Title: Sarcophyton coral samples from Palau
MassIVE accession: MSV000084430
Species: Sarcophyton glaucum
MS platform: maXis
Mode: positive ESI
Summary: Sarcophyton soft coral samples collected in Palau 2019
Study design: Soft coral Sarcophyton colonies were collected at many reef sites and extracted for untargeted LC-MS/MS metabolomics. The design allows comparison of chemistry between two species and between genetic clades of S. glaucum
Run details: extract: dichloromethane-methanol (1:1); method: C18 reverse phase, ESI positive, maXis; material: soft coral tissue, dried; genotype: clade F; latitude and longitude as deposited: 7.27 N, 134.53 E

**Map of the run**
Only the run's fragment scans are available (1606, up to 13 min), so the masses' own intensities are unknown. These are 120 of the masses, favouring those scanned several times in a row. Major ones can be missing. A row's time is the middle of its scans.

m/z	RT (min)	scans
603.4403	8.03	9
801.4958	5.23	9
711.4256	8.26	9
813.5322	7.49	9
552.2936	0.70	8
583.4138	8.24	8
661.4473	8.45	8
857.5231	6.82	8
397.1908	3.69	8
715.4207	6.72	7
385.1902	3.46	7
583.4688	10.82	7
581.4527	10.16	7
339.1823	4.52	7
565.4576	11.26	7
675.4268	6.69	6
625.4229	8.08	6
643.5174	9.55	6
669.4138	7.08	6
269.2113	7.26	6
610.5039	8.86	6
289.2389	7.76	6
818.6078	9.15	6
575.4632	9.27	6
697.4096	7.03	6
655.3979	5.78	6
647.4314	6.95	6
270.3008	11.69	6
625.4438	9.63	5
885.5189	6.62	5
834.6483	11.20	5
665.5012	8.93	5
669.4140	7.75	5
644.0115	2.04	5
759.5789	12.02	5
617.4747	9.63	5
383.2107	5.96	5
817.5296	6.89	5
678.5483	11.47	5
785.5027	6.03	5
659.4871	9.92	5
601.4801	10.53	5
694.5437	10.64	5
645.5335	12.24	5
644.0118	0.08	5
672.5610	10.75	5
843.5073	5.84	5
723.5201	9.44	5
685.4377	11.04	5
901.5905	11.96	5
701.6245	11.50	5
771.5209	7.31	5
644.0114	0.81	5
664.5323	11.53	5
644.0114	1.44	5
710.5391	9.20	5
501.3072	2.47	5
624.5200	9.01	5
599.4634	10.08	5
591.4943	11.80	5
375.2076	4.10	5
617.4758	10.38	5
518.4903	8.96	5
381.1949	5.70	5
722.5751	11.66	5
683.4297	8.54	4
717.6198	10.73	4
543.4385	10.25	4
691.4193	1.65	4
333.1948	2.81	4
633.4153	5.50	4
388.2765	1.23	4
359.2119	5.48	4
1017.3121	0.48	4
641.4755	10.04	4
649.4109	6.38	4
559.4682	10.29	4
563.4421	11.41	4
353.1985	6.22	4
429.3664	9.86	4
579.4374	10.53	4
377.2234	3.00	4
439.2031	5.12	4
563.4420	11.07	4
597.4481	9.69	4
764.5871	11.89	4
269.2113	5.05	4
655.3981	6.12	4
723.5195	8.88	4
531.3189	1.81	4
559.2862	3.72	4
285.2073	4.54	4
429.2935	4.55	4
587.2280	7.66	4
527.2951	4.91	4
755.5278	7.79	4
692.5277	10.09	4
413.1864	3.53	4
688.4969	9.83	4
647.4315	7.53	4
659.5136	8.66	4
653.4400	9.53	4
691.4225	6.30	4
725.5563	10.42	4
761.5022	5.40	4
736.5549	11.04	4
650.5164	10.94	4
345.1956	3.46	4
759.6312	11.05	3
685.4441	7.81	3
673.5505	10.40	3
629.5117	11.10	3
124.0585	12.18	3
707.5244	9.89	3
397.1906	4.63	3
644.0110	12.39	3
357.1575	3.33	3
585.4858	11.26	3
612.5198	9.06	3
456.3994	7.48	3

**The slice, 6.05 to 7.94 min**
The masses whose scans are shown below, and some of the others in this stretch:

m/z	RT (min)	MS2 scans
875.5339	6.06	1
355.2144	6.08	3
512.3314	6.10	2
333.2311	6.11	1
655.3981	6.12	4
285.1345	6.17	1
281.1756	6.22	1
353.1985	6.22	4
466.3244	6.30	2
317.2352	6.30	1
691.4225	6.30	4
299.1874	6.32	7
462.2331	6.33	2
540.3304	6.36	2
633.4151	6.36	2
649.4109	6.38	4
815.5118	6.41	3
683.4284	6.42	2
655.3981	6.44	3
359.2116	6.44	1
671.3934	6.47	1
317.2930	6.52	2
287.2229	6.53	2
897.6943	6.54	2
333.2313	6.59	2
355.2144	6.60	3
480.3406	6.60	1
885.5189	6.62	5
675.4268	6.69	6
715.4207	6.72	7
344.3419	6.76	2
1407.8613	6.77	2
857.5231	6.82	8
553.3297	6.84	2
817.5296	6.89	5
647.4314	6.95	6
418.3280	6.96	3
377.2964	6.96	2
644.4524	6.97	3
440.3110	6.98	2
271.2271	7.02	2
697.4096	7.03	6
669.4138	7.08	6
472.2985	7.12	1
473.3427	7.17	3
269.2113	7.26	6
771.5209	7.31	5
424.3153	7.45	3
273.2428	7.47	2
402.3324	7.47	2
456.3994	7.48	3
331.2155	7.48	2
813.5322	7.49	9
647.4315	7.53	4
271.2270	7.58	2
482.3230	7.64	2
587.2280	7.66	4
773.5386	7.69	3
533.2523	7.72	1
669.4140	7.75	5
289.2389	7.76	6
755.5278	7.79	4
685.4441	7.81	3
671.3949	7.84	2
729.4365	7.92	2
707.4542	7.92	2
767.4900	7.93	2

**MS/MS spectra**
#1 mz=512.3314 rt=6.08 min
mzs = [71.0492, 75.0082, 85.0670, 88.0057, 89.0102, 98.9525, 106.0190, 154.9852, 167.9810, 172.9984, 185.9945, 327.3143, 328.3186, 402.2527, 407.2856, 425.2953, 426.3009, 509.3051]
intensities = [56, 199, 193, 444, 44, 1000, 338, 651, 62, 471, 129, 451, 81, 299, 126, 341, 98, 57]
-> Fragments with one fitting formula: 75.0082 C2H3O3+, 71.0492 C4H7O+. No formula scored well. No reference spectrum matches.

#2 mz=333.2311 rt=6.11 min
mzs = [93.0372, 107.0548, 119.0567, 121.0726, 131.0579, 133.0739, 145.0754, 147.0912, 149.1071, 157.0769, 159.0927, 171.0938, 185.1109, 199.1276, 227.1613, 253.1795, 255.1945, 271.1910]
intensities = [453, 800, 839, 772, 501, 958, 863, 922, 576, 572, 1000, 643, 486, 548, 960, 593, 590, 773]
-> Fragments with one fitting formula: 149.1071 C9H13N2+, 145.0754 C9H9N2+. No formula scored well. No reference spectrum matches.

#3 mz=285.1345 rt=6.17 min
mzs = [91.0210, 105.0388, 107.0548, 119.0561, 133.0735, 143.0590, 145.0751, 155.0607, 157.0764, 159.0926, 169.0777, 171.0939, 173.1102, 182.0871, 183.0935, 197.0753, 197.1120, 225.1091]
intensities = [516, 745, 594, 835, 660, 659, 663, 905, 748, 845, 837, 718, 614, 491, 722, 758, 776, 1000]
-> Fragments with one fitting formula: 157.0764 C10H9N2+, 155.0607 C10H7N2+. No formula scored well. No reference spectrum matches.

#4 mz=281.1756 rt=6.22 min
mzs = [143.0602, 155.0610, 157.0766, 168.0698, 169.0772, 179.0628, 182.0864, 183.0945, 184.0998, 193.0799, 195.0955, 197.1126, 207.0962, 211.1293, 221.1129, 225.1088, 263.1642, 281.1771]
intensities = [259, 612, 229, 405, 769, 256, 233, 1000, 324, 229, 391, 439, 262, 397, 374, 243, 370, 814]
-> Precursor loses H2O to 263.1642. Fragments with one fitting formula: 157.0766 C10H9N2+, 155.0610 C10H7N2+, 143.0602 C9H7N2+. No formula scored well. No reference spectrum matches.

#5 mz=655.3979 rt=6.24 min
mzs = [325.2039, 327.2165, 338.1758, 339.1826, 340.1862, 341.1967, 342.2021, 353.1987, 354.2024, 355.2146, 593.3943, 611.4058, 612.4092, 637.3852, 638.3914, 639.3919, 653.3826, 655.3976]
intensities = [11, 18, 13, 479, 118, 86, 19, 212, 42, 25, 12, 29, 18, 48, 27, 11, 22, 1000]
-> C40H56NaO6+; most likely C40H56O6 as [M+Na]+. No structure assigned.

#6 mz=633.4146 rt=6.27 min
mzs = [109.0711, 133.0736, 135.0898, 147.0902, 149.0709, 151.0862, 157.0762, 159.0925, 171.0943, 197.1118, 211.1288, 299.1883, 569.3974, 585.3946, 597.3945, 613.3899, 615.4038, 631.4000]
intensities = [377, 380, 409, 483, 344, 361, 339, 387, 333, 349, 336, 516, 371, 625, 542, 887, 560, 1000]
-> Ion formula probably C40H57O6+. Another ion of the same compound would help confirm this.

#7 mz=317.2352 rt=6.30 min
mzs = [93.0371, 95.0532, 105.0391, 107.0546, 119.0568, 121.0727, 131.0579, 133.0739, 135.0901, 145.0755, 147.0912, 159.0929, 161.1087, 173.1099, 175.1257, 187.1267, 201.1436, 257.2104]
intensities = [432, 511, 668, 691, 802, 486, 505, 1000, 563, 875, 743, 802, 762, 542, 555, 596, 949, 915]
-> No formula scored well. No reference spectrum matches.

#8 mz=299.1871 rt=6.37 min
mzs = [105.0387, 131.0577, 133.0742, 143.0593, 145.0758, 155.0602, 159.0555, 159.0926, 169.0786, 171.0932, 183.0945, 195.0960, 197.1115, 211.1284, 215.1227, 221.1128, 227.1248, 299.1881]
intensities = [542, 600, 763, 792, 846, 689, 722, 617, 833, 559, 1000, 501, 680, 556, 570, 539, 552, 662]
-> Fragments with one fitting formula: 145.0758 C9H9N2+. No formula scored well. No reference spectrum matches.

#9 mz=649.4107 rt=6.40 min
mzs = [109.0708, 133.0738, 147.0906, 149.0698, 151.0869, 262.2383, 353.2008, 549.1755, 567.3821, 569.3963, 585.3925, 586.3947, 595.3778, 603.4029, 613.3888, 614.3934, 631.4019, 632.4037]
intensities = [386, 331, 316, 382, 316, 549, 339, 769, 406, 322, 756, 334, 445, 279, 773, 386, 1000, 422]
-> Ion formula probably C40H57O7+. A better scan would help confirm this. Some main peaks are unassigned, so the spectrum may be mixed.

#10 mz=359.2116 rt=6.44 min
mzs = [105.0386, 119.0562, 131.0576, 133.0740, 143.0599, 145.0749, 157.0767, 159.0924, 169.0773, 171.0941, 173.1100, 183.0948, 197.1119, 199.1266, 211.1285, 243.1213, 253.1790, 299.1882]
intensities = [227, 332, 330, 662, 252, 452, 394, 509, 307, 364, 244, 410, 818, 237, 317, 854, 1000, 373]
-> Fragments with one fitting formula: 143.0599 C9H7N2+. No formula scored well. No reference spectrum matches.

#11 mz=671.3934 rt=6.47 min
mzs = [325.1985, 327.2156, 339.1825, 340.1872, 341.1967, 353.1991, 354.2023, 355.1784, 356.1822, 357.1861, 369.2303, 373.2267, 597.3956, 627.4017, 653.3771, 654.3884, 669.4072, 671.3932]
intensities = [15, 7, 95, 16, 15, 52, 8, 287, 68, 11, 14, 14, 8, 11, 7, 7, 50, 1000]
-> Ion formula probably C40H56NaO7+. Another ion of the same compound would help confirm this.

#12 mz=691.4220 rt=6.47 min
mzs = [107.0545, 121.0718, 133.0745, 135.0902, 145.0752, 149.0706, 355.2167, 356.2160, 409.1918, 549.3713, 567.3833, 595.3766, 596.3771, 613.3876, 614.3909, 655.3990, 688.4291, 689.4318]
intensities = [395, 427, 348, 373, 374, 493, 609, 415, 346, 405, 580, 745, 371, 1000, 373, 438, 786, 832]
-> Precursor loses 2 H2O to 655.3990. No formula scored well. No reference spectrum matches.

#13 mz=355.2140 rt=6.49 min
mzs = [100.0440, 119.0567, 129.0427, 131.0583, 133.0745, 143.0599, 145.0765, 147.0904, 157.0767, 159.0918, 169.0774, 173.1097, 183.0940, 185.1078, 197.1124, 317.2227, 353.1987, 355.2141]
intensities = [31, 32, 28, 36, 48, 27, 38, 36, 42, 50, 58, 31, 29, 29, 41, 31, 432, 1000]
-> Fragments with one fitting formula: 145.0765 C9H9N2+, 143.0599 C9H7N2+. No formula scored well. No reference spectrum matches.

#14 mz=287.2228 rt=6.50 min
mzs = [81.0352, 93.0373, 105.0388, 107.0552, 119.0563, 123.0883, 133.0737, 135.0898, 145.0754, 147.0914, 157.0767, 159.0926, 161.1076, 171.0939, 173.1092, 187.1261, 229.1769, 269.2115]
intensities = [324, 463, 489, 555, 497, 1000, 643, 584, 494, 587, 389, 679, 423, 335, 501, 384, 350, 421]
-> Precursor loses H2O to 269.2115. Fragments with one fitting formula: 161.1076 C10H13N2+, 145.0754 C9H9N2+. No formula scored well. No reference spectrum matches.

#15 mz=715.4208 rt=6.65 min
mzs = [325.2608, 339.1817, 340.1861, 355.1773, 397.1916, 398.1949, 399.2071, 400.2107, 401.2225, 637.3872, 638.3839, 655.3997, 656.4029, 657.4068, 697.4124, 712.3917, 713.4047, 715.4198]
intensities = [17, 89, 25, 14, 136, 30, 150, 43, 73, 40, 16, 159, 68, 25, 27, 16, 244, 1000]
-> C35H53F2N10O4+ fits the precursor's mass; [M+H]+ of C35H52F2N10O4. Structure not assigned.
Peak formulas, by exact mass:
  715.4198 C35H53F2N10O4+ precursor
  697.4124 C35H51F2N10O3+ (H2O lost)
  655.3997 C33H49F2N10O2+ (C2H4O2 lost)
  638.3839 C34H49FN7O4+ (CH4FN3 lost)

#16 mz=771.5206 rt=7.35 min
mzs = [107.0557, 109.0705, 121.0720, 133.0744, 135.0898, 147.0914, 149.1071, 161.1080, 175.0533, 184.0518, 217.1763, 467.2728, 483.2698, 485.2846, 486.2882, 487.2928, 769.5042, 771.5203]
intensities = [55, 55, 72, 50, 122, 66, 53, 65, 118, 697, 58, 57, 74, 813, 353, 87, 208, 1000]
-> Fragments with one fitting formula: 149.1071 C9H13N2+. No formula scored well. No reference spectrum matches.

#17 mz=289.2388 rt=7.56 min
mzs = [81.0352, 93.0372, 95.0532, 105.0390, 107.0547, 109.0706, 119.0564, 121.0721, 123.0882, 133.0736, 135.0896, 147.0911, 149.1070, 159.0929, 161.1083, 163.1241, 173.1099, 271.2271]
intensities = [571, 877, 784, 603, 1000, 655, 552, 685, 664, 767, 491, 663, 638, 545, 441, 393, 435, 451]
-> Precursor loses H2O to 271.2271. Fragments with one fitting formula: 149.1070 C9H13N2+. No formula scored well. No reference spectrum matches.

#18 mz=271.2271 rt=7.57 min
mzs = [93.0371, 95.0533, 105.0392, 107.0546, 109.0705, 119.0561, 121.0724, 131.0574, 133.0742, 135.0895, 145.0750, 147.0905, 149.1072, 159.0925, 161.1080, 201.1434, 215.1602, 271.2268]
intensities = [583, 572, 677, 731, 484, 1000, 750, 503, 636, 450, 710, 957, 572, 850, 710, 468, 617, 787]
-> No formula scored well. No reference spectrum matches.

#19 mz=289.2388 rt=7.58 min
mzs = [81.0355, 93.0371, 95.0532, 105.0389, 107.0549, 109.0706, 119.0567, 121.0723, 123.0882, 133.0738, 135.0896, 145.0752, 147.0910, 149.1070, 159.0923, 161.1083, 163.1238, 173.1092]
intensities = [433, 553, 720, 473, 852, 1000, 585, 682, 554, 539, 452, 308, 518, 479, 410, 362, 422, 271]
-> Fragments with one fitting formula: 149.1070 C9H13N2+. No formula scored well. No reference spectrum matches.

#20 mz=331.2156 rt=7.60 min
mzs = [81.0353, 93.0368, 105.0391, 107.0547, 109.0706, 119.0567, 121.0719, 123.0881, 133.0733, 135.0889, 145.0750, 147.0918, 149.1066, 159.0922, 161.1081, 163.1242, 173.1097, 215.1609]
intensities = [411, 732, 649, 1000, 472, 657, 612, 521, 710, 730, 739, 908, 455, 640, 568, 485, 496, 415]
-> No formula scored well. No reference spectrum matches.

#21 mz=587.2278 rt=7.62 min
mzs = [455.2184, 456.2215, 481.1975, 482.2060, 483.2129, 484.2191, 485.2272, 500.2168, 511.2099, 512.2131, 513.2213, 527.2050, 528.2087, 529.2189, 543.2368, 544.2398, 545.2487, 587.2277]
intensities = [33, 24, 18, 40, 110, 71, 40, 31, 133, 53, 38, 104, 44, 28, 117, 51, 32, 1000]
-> Precursor loses CO2 to 543.2368, C2H4O2 to 527.2050. Ranked ion formulas (unconfirmed): C26H39N2O11S+ 0.12. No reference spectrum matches.

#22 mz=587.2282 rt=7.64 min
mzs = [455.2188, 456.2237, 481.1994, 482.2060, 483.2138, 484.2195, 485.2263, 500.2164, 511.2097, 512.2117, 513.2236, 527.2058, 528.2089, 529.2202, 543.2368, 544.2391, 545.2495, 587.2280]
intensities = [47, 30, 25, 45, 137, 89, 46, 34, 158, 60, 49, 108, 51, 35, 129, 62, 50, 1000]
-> Precursor loses CO2 to 543.2368, C2H4O2 to 527.2058. Ranked ion formulas (unconfirmed): C26H39N2O11S+ 0.40. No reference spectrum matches.

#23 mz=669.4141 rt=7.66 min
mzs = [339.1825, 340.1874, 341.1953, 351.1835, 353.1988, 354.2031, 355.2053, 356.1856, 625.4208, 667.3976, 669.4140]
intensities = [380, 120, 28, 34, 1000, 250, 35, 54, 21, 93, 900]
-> Ranked ion formulas (unconfirmed): C38H57N2O8+ 0.09. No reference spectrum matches.

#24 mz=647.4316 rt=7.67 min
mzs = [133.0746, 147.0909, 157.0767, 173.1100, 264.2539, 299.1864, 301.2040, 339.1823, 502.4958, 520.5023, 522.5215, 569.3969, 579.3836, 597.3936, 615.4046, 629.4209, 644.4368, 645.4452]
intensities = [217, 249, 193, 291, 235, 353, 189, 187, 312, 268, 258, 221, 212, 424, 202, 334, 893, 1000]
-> Precursor loses H2O to 629.4209, CH4O to 615.4046. No formula scored well. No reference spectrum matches.

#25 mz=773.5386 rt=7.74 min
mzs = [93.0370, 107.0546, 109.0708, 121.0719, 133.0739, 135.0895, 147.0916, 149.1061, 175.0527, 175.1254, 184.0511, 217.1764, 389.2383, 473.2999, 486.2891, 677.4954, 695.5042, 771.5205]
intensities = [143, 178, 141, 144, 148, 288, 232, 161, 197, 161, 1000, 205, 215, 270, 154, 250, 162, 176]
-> No formula scored well. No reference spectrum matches.

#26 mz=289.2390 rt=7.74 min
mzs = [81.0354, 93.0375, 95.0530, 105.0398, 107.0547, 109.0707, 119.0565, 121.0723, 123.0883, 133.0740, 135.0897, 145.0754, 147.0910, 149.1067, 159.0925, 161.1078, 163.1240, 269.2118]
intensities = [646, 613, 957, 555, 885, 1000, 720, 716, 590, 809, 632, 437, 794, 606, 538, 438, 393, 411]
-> Fragments with one fitting formula: 161.1078 C10H13N2+, 149.1067 C9H13N2+. No formula scored well. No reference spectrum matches.

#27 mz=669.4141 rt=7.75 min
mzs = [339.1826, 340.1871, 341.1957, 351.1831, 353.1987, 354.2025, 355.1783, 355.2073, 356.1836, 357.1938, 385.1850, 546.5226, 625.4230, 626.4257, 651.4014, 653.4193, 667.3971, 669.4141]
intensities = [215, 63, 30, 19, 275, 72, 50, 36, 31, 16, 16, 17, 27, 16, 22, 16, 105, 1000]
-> Ranked ion formulas (unconfirmed): C38H57N2O8+ 0.25. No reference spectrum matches.

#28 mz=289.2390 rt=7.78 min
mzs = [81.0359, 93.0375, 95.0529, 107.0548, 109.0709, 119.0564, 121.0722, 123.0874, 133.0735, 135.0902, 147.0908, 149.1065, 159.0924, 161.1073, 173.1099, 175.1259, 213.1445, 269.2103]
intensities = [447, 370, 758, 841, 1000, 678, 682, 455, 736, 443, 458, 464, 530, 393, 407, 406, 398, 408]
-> Fragments with one fitting formula: 161.1073 C10H13N2+. No formula scored well. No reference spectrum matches.

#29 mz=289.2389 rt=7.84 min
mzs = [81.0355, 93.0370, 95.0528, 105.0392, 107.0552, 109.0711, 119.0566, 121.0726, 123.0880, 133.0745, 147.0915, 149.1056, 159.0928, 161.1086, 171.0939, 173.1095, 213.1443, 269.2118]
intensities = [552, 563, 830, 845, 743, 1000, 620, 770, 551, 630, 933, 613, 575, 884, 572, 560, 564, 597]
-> No formula scored well. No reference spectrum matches.

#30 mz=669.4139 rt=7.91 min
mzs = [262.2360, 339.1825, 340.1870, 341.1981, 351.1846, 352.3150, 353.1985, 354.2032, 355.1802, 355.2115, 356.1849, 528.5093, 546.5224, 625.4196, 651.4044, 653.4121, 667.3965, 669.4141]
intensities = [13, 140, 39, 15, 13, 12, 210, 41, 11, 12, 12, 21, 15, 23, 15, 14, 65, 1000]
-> Ranked ion formulas (unconfirmed): C38H57N2O8+ 0.13. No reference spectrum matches.

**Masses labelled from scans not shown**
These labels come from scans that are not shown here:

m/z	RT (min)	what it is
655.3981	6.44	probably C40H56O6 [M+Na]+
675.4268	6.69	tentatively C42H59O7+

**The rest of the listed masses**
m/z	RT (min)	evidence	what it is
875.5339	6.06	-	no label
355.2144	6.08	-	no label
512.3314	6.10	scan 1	no label
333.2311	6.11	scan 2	no label
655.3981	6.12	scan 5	probably C40H56O6 [M+Na]+
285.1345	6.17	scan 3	no label
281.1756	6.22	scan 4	no label
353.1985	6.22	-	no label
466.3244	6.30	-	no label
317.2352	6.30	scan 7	no label
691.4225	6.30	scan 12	no label
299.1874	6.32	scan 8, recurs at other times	no label (perhaps background, or a peak's tail)
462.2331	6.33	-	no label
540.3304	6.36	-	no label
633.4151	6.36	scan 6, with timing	probably [M+H]+ of the molecule that gives 655.3981 (C40H56O6)
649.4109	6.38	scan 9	tentatively C40H57O7+ (the spectrum may be mixed)
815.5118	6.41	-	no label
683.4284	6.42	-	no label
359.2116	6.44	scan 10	no label
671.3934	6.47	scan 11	tentatively C40H56NaO7+
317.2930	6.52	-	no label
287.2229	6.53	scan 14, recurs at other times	no label (perhaps background, or a peak's tail)
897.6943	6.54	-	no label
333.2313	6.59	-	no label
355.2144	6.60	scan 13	no label
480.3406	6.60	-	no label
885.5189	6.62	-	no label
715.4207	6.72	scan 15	probably C35H52F2N10O4 [M+H]+
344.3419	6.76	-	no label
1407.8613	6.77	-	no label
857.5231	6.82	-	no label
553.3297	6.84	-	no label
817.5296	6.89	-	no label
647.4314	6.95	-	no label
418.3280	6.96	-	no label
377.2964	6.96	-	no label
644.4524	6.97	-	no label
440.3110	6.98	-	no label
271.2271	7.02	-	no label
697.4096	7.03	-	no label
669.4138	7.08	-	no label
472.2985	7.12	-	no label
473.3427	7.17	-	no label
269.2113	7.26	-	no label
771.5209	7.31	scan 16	no label
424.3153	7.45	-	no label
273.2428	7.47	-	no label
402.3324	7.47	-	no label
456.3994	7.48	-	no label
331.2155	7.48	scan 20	no label
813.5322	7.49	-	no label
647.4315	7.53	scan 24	no label
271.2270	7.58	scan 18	no label
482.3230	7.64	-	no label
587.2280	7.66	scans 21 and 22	no label
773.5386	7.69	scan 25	no label
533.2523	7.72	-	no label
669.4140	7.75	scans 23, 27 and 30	no label
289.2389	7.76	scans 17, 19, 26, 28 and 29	no label
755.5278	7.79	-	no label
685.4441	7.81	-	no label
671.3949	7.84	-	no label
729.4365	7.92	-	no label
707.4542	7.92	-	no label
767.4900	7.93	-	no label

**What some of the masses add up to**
- At 6.44 min, 2 masses probably come from one molecule, C40H56O6: 655.3981 [M+Na]+ and 633.4151 [M+H]+.